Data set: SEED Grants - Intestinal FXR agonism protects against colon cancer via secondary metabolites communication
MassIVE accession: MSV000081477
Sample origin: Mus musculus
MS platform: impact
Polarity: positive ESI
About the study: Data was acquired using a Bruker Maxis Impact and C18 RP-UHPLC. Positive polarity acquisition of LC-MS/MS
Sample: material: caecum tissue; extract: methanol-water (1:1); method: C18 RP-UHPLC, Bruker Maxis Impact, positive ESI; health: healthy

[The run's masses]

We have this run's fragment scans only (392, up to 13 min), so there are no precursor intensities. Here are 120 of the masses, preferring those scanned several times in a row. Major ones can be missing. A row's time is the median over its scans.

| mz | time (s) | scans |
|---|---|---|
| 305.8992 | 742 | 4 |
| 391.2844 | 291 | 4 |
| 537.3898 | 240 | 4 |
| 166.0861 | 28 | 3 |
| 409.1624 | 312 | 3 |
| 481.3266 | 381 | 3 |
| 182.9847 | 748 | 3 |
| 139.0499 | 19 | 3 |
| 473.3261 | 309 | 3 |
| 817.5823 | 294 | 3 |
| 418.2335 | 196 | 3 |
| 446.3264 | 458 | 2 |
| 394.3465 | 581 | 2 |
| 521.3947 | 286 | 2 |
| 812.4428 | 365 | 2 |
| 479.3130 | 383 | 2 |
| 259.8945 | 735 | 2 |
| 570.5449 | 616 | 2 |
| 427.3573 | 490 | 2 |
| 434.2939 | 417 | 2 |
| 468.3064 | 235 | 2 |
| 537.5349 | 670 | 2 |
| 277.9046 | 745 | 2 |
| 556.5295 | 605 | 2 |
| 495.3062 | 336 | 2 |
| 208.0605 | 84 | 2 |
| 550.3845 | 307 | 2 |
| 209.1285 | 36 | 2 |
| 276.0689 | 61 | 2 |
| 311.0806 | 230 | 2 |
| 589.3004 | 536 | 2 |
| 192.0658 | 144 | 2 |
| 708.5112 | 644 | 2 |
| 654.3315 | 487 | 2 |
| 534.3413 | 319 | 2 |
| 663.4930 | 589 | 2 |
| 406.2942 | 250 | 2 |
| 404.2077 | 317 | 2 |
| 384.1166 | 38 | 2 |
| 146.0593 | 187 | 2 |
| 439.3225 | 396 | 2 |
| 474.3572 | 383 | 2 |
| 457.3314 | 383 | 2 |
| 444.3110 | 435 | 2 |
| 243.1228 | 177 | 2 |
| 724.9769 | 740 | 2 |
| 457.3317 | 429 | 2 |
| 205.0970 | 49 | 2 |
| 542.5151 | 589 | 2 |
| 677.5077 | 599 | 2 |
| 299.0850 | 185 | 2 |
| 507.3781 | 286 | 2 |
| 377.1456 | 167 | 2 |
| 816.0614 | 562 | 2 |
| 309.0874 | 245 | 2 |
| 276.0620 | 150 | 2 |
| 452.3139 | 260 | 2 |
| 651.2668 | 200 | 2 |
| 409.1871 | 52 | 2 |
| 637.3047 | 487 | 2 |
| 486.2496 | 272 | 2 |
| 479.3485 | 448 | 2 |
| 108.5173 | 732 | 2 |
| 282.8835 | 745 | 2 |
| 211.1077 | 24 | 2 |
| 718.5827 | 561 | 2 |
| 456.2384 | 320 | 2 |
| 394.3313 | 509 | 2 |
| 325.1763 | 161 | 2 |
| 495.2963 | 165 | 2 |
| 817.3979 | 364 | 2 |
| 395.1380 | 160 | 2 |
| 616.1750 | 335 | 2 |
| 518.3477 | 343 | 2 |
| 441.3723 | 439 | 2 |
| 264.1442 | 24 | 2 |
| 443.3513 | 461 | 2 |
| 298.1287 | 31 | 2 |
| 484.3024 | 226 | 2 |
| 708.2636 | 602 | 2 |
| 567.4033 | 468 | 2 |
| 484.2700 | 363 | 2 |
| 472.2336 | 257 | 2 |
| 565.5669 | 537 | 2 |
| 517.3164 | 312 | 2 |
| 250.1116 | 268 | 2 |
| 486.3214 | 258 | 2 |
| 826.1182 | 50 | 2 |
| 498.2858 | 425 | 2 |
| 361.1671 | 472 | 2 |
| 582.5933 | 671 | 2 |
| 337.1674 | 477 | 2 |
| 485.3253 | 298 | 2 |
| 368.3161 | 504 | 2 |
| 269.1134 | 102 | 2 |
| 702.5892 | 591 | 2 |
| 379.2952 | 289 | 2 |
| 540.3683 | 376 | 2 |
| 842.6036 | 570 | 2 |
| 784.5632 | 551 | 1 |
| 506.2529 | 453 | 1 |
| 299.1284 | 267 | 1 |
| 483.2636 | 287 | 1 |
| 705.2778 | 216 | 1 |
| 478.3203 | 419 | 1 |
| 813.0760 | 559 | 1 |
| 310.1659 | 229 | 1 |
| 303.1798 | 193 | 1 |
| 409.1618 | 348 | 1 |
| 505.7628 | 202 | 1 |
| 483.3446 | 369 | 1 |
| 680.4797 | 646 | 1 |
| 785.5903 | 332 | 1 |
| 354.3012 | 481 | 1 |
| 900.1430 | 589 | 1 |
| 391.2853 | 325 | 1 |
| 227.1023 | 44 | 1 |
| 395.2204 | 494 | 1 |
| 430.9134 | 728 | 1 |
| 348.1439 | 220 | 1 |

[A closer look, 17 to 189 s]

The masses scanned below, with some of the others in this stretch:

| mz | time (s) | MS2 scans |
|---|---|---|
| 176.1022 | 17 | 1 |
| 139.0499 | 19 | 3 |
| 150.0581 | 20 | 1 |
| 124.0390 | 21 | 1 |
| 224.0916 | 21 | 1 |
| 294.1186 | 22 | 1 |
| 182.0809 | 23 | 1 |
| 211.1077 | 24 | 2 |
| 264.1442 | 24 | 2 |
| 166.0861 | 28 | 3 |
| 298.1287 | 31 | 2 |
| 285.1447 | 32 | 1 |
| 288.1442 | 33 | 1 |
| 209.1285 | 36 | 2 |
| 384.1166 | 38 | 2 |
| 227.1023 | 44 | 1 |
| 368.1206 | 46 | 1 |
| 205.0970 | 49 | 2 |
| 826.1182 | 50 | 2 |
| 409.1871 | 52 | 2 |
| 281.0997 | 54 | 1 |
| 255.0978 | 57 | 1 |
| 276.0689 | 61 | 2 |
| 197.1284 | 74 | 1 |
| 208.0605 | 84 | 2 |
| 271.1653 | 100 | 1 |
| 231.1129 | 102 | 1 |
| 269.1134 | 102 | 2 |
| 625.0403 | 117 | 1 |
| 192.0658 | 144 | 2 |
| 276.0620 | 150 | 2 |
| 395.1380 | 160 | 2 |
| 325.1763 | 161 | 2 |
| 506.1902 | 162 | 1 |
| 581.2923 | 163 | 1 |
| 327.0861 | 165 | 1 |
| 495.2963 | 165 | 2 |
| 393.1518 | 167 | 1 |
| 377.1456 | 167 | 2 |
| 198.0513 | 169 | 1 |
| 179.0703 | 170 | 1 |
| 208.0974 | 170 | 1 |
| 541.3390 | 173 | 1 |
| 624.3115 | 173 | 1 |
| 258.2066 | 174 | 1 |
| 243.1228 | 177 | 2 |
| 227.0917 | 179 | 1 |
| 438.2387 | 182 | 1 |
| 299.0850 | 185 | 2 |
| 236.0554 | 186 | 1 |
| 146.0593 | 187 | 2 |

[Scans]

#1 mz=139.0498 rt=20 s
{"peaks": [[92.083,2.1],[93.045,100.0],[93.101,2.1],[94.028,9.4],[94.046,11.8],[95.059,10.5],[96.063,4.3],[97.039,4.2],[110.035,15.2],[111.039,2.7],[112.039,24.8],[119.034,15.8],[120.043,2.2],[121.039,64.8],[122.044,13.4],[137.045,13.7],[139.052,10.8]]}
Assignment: The ion is C6H7N2O2+. Class: Azoles. Possibly formed in the source.
Annotated peaks:
  121.039 = C6H5N2O+ loss of H2O
  112.039 = C5H6NO2+ loss of HCN
  97.039 = C4H5N2O+ loss of C2H2O
  95.059 = C5H7N2+ loss of CO2
  94.028 = C5H4NO+ loss of CH3NO
  93.045 = C5H5N2+ loss of CH2O2

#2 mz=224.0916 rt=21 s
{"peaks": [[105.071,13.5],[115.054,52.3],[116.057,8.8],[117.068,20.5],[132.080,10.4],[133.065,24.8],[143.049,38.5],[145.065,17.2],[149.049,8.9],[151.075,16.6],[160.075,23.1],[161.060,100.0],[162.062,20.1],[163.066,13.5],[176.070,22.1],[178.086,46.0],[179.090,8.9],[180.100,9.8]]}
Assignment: Ion C11H14NO4+, likely [M+H]+ of C11H13NO4; structure open.
Annotated peaks:
  178.086 = C10H12NO2+ loss of CH2O2
  176.070 = C10H10NO2+ loss of CH4O2
  161.060 = C10H9O2+ loss of CH5NO2
  160.075 = C10H10NO+ loss of CH2O2 + H2O
  151.075 = C9H11O2+ loss of C2H3NO2
  145.065 = C10H9O+ loss of CH5NO3
  143.049 = C10H7O+
  133.065 = C9H9O+ loss of C2H5NO3
  132.080 = C9H10N+ loss of C2H4O4
  115.054 = C9H7+
  105.071 = C8H9+
Structure candidates for C11H13NO4 [M+H]+, most likely first:
  CC1(C(=O)O)NCCc2cc(O)c(O)cc21 0.33
  CC1NC(C(=O)O)Cc2cc(O)c(O)cc21 0.17
  other 0.50

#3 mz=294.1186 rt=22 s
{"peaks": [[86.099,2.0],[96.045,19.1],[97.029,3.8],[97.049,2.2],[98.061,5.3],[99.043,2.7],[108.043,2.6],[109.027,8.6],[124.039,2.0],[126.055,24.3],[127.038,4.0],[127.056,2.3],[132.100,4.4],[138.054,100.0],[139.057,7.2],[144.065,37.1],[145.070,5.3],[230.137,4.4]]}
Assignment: Neutral formula C11H19NO8 ([M+H]+); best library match N-Acetylmuramic Acid, SMILES CC(O)=NC1C(O)OC(CO)C(O)C1OC(C)C(=O)O. Belongs to Organic oxygen compounds / Organooxygen compounds.
Annotated peaks:
  144.065 = C6H10NO3+
  138.054 = C7H8NO2+
  127.038 = C6H7O3+
  126.055 = C6H8NO2+
  124.039 = C6H6NO2+
  109.027 = C6H5O2+
  99.043 = C5H7O2+
  96.045 = C5H6NO+

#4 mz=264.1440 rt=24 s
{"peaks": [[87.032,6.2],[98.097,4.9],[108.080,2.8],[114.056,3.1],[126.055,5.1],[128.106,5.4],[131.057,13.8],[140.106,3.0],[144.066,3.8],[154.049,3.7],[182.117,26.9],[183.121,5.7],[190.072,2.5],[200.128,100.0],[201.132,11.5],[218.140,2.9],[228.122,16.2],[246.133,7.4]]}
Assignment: Ion C11H22NO6+, likely [M+H]+ of C11H21NO6; structure open. Class: Carboxylic acids and derivatives.
Annotated peaks:
  246.133 = C11H20NO5+ loss of H2O
  228.122 = C11H18NO4+ loss of 2 H2O
  200.128 = C10H18NO3+ loss of CH2O2 + H2O
  182.117 = C10H16NO2+
  128.106 = C7H14NO+
  126.055 = C6H8NO2+
  98.097 = C6H12N+
Structure candidates for C11H21NO6 [M+H]+, most likely first:
  CC(C)CC(NCC(=O)C(O)C(O)CO)C(=O)O 0.19
  CC(C)CC(NCC1(O)OCC(O)C1O)C(=O)O (in silico) 0.16
  other 0.65

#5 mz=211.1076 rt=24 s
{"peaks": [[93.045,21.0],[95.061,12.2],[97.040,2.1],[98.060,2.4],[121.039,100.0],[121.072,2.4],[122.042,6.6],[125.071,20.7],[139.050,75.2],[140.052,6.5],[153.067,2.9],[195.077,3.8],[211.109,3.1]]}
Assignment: Ion C10H15N2O3+, likely [M+H]+ of C10H14N2O3; structure open.
Annotated peaks:
  211.109 = C10H15N2O3+ (precursor)
  139.050 = C6H7N2O2+ loss of C4H8O
  125.071 = C6H9N2O+ loss of C4H6O2
  121.039 = C6H5N2O+ loss of C4H10O2
  95.061 = C5H7N2+
  93.045 = C5H5N2+
Structure candidates for C10H14N2O3 [M+H]+, most likely first:
  COCCCOC(=O)C=Cc1cnc[nH]1 (in silico) 0.12
  CC(O)C(C)OC(=O)C=Cc1cnc[nH]1 (in silico) 0.03
  other 0.85

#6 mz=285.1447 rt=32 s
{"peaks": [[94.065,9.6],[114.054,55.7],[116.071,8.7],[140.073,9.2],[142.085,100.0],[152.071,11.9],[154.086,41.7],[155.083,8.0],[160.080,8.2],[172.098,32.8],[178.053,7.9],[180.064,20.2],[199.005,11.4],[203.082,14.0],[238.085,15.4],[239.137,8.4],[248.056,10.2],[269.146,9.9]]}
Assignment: Ion C13H21N2O5+, likely [M+H]+ of C13H20N2O5; structure open.
Annotated peaks:
  180.064 = C9H10NO3+
  172.098 = C11H12N2+•
  154.086 = C8H12NO2+
  152.071 = C8H10NO2+
  142.085 = C7H12NO2+
  116.071 = C5H10NO2+
  114.054 = C5H8NO2+
  94.065 = C6H8N+

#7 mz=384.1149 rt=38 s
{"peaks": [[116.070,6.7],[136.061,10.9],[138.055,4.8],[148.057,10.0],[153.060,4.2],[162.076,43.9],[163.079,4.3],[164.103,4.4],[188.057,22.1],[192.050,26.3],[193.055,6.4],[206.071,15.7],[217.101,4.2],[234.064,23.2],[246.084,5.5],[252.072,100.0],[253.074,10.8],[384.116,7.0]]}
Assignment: Tentative: S-N6-succinyladenosine (C14H17N5O8, [M+H]+), O=C(O)CC(Nc1ncnc2c1ncn2C1OC(CO)C(O)C1O)C(=O)O, or a close isomer. (Nucleosides, nucleotides, and analogues > Purine nucleosides).
Annotated peaks:
  384.116 = C14H18N5O8+ (precursor)
  252.072 = C9H10N5O4+
  206.071 = C13H8N3+
  192.050 = C6H10NO6+
  188.057 = C10H8N2O2+•

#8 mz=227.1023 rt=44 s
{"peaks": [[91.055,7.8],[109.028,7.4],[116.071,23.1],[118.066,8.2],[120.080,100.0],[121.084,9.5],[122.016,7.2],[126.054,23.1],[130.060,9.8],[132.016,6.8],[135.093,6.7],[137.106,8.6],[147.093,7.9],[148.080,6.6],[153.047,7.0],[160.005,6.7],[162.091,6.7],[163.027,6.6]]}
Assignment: The ion is C10H15N2O4+.
Annotated peaks:
  137.106 = C8H13N2+ loss of C2H2O4
  120.080 = C8H10N+
  118.066 = C8H8N+
  116.071 = C5H10NO2+
  109.028 = C6H5O2+
Structure candidates for C10H14N2O4 [M+H]+, most likely first:
  Porphobilinogen, NCc1[nH]cc(CCC(=O)O)c1CC(=O)O 0.11
  other 0.89

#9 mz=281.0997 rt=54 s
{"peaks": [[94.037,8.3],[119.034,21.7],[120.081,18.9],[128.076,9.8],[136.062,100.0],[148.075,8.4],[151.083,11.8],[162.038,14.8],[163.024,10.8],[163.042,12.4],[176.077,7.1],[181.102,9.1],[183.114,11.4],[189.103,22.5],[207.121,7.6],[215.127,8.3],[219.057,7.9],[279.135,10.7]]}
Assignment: Ion C10H13N6O4+, likely [M+H]+ of C10H12N6O4; structure open. A better scan would help confirm this.
Annotated peaks:
  136.062 = C5H6N5+
Structure candidates for C10H12N6O4 [M+H]+, most likely first:
  3-hydroxy-2-(7H-purin-6-ylcarbamoylamino)butanoic acid, CC(O)C(NC(=O)Nc1ncnc2nc[nH]c12)C(=O)O 0.19
  5-(6-aminopurin-9-yl)-3,4-dihydroxyoxolane-2-carboxamide, NC(=O)C1OC(n2cnc3c(N)ncnc32)C(O)C1O 0.05
  other 0.76

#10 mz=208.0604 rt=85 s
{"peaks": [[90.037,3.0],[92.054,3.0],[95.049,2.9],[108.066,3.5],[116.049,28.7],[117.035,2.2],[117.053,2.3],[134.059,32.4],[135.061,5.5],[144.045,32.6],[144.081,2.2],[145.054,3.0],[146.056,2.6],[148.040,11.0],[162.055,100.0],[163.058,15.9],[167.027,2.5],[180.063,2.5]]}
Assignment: The ion is C10H10NO4+. This ion alone may not settle the call.
Annotated peaks:
  162.055 = C9H8NO2+ loss of CH2O2
  148.040 = C8H6NO2+ loss of C2H4O2
  144.045 = C9H6NO+ loss of CH2O2 + H2O
  134.059 = C8H8NO+ loss of C2H2O3
  116.049 = C8H6N+ loss of C2H4O4

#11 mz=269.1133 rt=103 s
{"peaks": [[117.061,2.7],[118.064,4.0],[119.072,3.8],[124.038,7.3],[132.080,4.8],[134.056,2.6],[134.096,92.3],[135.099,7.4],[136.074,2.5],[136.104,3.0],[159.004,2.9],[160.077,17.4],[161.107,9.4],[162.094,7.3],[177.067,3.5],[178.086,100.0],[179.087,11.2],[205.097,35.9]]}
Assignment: Ion C12H17N2O5+, likely [M+H]+ of C12H16N2O5; structure open. Class: Carboxylic acids and derivatives.
Annotated peaks:
  205.097 = C11H13N2O2+ loss of CH2O2 + H2O
  178.086 = C10H12NO2+ loss of C2H5NO3
  161.107 = C10H13N2+
  134.096 = C9H12N+
  132.080 = C9H10N+
  124.038 = C6H6NO2+
  118.064 = C8H8N+
Structure candidates for C12H16N2O5 [M+H]+, most likely first:
  NC(CCCCn1c(C=O)ccc1C(=O)O)C(=O)O (in silico) 0.19
  other 0.81

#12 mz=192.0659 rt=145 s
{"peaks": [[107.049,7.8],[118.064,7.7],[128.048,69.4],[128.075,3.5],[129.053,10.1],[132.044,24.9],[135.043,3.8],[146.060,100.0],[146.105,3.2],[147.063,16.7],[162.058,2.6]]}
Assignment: Putatively (2-oxo-2,3-dihydro-1H-indol-3-yl)acetic acid (C10H9NO3, [M+H]+): C(=O)(O)CC1C(O)=Nc2ccccc21. (Organoheterocyclic compounds > Indoles and derivatives).
Annotated peaks:
  146.060 = C9H8NO+ loss of CH2O2
  132.044 = C8H6NO+ loss of C2H4O2
  128.048 = C9H6N+ loss of CH2O2 + H2O
  118.064 = C8H8N+ loss of C2H2O3

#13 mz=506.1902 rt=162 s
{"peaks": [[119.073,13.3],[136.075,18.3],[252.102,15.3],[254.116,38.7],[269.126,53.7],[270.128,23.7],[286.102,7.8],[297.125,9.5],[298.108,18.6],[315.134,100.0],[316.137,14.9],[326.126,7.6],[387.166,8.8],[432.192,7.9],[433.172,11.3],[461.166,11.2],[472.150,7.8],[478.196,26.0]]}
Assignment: Ion C27H28N3O7+, likely [M+H]+ of C27H27N3O7; structure open. Class: Carboxylic acids and derivatives.
Annotated peaks:
  478.196 = C26H28N3O6+ loss of CO
  472.150 = C26H22N3O6+
  432.192 = C25H26N3O4+ loss of C2H2O3
  315.134 = C17H19N2O4+
  298.108 = C17H16NO4+
  286.102 = C11H16N3O6+
  269.126 = C13H19NO5+•
  254.116 = C16H16NO2+
  252.102 = C16H14NO2+
  136.075 = C8H10NO+
  119.073 = C8H9N+•
Structure candidates for C27H27N3O7 [M+H]+, most likely first:
  NC1Cc2ccc(O)c(c2)Oc2ccc(cc2)CC(C(=O)O)NC(=O)C(Cc2ccc(O)cc2)NC1=O (in silico) 0.14
  NC1Cc2ccc(cc2)Oc2cc(ccc2O)CC(C(=O)O)N=C(O)C(Cc2ccc(O)cc2)N=C1O (in silico) 0.03
  other 0.83

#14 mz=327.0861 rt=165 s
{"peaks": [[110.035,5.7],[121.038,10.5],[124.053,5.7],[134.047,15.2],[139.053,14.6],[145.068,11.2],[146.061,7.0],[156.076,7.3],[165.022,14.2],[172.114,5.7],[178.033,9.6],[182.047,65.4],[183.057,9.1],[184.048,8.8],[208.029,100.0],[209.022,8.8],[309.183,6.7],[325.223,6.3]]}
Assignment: Tentatively CSc1nc(NC(=O)NC(C(=O)O)C(C)O)c2[nH]cnc2n1 (C11H14N6O4S, [M+H]+).
Annotated peaks:
  208.029 = C7H6N5OS+
  183.057 = C8H11N2OS+
  182.047 = C5H12NO4S+
  156.076 = C6H10N3O2+
  145.068 = C7H13OS+
  134.047 = C5H4N5+
  110.035 = C4H4N3O+
Structure candidates for C11H14N6O4S [M+H]+, most likely first:
  CSc1nc(NC(=O)NC(C(=O)O)C(C)O)c2[nH]cnc2n1 0.54
  other 0.46

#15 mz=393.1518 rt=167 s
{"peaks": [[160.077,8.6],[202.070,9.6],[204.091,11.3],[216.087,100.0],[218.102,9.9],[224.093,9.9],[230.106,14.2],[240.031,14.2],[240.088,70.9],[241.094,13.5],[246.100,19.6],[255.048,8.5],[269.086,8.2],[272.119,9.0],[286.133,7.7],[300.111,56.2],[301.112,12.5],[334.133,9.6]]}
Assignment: Tentatively COC(=O)NC(C(=O)OC)C(O)Cc1c(C)nc2n(C)c3nc[nH]c3c(=O)n12 (C16H20N6O6, [M+H]+). A better scan would help confirm this.
Annotated peaks:
  246.100 = C13H14N2O3+•
  240.088 = C12H10N5O+
  224.093 = C12H10N5+
Structure candidates for C16H20N6O6 [M+H]+, most likely first:
  COC(=O)NC(C(=O)OC)C(O)Cc1c(C)nc2n(C)c3nc[nH]c3c(=O)n12 0.52
  other 0.48

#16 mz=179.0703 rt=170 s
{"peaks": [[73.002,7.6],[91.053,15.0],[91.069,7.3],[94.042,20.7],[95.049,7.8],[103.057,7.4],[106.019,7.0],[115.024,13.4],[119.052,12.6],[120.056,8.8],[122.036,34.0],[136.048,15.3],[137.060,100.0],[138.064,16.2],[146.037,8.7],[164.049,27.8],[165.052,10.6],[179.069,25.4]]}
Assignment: Best ion formula, uncertain: C10H11O3+. The call may need more than this one scan.
Annotated peaks:
  179.069 = C10H11O3+ (precursor)
  137.060 = C8H9O2+ loss of C2H2O
  122.036 = C7H6O2+•
  95.049 = C6H7O+ loss of C4H4O2
  94.042 = C6H6O+•
  91.053 = C7H7+ loss of C3H4O3
Structure candidates for C10H10O3 [M+H]+, most likely first:
  5-hydroxy-6-methoxy-2,3-dihydroinden-1-one, COc1cc2c(cc1O)CCC2=O 0.10
  other 0.90

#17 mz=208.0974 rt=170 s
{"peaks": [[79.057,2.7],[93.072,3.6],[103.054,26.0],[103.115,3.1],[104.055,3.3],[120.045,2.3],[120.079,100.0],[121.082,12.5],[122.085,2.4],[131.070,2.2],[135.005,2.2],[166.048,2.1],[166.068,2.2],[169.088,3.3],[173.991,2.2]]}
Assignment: The ion is C11H14NO3+. A better scan would help confirm this.

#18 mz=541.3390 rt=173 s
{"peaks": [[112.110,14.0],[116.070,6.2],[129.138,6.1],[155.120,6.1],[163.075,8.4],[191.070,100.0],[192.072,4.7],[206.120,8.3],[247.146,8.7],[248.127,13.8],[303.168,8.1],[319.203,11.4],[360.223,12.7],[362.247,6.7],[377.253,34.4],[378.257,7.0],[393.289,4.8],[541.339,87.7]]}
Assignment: Ion C30H45N4O5+, likely [M+H]+ of C30H44N4O5; structure open.
Annotated peaks:
  541.339 = C30H45N4O5+ (precursor)
  393.289 = C26H37N2O+
  377.253 = C20H33N4O3+
  362.247 = C25H32NO+
  319.203 = C21H25N3+•
  248.127 = C14H18NO3+
  191.070 = C11H11O3+
  163.075 = C10H11O2+
  129.138 = C7H17N2+
  116.070 = C5H10NO2+

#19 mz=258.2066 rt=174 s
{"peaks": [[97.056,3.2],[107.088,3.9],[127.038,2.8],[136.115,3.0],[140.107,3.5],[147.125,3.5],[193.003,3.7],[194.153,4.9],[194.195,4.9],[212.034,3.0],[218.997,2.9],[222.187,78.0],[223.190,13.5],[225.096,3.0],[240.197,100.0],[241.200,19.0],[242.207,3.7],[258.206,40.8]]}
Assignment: The ion is C14H28NO3+. A better scan would help confirm this.

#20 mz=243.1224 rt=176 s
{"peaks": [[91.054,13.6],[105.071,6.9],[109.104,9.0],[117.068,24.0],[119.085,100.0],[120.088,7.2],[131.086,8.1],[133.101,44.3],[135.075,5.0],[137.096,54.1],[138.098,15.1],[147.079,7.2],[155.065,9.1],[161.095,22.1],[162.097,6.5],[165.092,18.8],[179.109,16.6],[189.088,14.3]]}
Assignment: The ion is C12H19O5+. This ion alone may not settle the call.
Annotated peaks:
  165.092 = C10H13O2+ loss of C2H6O3
  161.095 = C11H13O+
  137.096 = C9H13O+
  133.101 = C10H13+
  119.085 = C9H11+
  91.054 = C7H7+

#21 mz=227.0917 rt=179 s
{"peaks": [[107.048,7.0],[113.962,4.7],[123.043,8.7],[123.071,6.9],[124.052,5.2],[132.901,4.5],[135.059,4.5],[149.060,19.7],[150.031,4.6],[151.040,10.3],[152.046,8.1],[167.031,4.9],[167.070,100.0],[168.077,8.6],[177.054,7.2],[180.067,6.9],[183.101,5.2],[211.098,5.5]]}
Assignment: Ion C11H15O5+, likely [M+H]+ of C11H14O5; structure open.
Annotated peaks:
  183.101 = C10H15O3+ loss of CO2
  177.054 = C10H9O3+
  167.070 = C9H11O3+ loss of C2H4O2
  149.060 = C9H9O2+ loss of C2H6O3
  123.043 = C7H7O2+

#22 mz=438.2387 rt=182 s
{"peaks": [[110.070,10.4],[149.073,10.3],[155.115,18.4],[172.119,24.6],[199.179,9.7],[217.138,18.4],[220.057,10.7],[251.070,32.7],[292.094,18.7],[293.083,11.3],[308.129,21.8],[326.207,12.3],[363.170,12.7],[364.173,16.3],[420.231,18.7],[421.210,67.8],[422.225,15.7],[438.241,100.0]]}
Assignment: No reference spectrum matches. No confident formula. Precursor loses NH3 to 421.210. Small ions: 172.119 C6H14N5O+.

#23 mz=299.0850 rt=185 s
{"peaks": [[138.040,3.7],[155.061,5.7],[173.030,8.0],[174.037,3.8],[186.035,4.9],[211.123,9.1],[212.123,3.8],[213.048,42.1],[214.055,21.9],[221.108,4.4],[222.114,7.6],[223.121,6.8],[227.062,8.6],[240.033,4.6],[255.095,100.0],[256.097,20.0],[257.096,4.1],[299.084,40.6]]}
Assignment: Best ion formula, uncertain: C16H15N2O2S+.
Annotated peaks:
  299.084 = C16H15N2O2S+ (precursor)
  255.095 = C15H15N2S+ loss of CO2
  227.062 = C13H11N2S+ loss of C3H4O2
  214.055 = C12H10N2S+•
  213.048 = C12H9N2S+ loss of C4H6O2
  211.123 = C14H15N2+ loss of C2O2S
  155.061 = C10H7N2+

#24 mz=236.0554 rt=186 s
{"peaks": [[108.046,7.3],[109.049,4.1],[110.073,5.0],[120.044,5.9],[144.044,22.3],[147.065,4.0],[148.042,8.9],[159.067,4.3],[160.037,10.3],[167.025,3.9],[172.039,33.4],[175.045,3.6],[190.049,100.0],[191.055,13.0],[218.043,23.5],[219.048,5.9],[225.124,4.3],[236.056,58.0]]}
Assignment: Ion C11H10NO5+, likely [M+H]+ of C11H9NO5; structure open.
Annotated peaks:
  236.056 = C11H10NO5+ (precursor)
  218.043 = C11H8NO4+ loss of H2O
  190.049 = C10H8NO3+ loss of CH2O2
  172.039 = C10H6NO2+ loss of CH2O2 + H2O
  144.044 = C9H6NO+ loss of C2H4O4
  120.044 = C7H6NO+
Structure candidates for C11H9NO5 [M+H]+, most likely first:
  3-(carboxymethyl)-5-hydroxy-1H-indole-2-carboxylic acid, O=C(O)Cc1c(C(=O)O)[nH]c2ccc(O)cc12 0.42
  3-(carboxymethyl)-7-hydroxy-1H-indole-2-carboxylic acid, O=C(O)Cc1c(C(=O)O)[nH]c2c(O)cccc12 0.04
  other 0.54

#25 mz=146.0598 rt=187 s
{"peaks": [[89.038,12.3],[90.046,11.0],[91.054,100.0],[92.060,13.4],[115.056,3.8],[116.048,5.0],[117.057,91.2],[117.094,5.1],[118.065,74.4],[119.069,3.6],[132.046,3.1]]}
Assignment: The ion is C9H8NO+.
Annotated peaks:
  118.065 = C8H8N+ loss of CO
  117.057 = C8H7N+•
  91.054 = C7H7+ loss of C2HNO
  90.046 = C7H6+•
  89.038 = C7H5+ loss of C2H3NO

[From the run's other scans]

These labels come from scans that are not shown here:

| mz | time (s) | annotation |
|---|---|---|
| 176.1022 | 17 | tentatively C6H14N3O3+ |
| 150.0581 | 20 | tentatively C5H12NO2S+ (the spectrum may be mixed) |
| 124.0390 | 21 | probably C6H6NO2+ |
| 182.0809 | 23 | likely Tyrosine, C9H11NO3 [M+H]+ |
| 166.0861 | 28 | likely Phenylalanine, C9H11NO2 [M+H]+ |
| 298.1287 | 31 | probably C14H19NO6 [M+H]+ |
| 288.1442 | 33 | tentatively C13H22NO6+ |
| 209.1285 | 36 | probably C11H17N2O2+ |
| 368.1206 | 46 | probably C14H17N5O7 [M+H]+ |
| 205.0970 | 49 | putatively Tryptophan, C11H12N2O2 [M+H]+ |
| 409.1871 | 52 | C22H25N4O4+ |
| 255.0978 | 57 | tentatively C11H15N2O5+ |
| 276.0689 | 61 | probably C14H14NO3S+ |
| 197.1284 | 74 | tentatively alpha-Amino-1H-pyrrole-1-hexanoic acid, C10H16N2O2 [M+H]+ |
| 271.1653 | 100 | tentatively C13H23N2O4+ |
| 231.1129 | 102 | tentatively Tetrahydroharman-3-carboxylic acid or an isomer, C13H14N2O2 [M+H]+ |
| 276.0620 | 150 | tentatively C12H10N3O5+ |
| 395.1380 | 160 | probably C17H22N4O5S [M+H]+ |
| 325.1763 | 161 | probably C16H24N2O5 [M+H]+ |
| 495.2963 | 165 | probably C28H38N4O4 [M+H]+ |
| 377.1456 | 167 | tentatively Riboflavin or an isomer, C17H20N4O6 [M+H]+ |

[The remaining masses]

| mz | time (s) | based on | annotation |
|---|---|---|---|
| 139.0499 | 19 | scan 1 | C6H7N2O2+ |
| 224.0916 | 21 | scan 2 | probably C11H13NO4 [M+H]+ |
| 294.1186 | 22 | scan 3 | putatively N-Acetylmuramic Acid, C11H19NO8 [M+H]+ |
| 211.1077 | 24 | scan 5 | probably C10H14N2O3 [M+H]+ |
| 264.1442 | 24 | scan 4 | probably C11H21NO6 [M+H]+ |
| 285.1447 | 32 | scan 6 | probably C13H20N2O5 [M+H]+ |
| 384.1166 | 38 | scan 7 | tentatively S-N6-succinyladenosine or an isomer, C14H17N5O8 [M+H]+ |
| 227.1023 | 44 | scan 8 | C10H15N2O4+ |
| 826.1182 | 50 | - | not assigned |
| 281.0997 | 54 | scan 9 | probably C10H12N6O4 [M+H]+ |
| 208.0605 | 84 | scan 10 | probably C10H10NO4+ |
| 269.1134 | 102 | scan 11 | probably C12H16N2O5 [M+H]+ |
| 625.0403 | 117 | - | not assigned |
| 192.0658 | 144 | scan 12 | putatively (2-oxo-2,3-dihydro-1H-indol-3-yl)acetic acid, C10H9NO3 [M+H]+ |
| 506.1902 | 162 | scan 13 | probably C27H27N3O7 [M+H]+ |
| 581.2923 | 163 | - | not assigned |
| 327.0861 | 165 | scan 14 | tentatively CSc1nc(NC(=O)NC(C(=O)O)C(C)O)c2[nH]cnc2n1, C11H14N6O4S [M+H]+ |
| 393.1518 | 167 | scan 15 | tentatively COC(=O)NC(C(=O)OC)C(O)Cc1c(C)nc2n(C)c3nc[nH]c3c(=O)n12, C16H20N6O6 [M+H]+ |
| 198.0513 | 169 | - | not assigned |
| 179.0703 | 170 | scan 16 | tentatively C10H11O3+ |
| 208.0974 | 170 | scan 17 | probably C11H14NO3+ |
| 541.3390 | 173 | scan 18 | probably C30H44N4O5 [M+H]+ |
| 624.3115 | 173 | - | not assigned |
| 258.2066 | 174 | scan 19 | probably C14H28NO3+ |
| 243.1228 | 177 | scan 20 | probably C12H19O5+ |
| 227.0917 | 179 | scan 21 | probably C11H14O5 [M+H]+ |
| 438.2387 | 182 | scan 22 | not assigned |
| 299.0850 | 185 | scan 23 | tentatively C16H15N2O2S+ |
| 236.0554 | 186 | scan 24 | probably C11H9NO5 [M+H]+ |
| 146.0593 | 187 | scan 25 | C9H8NO+ |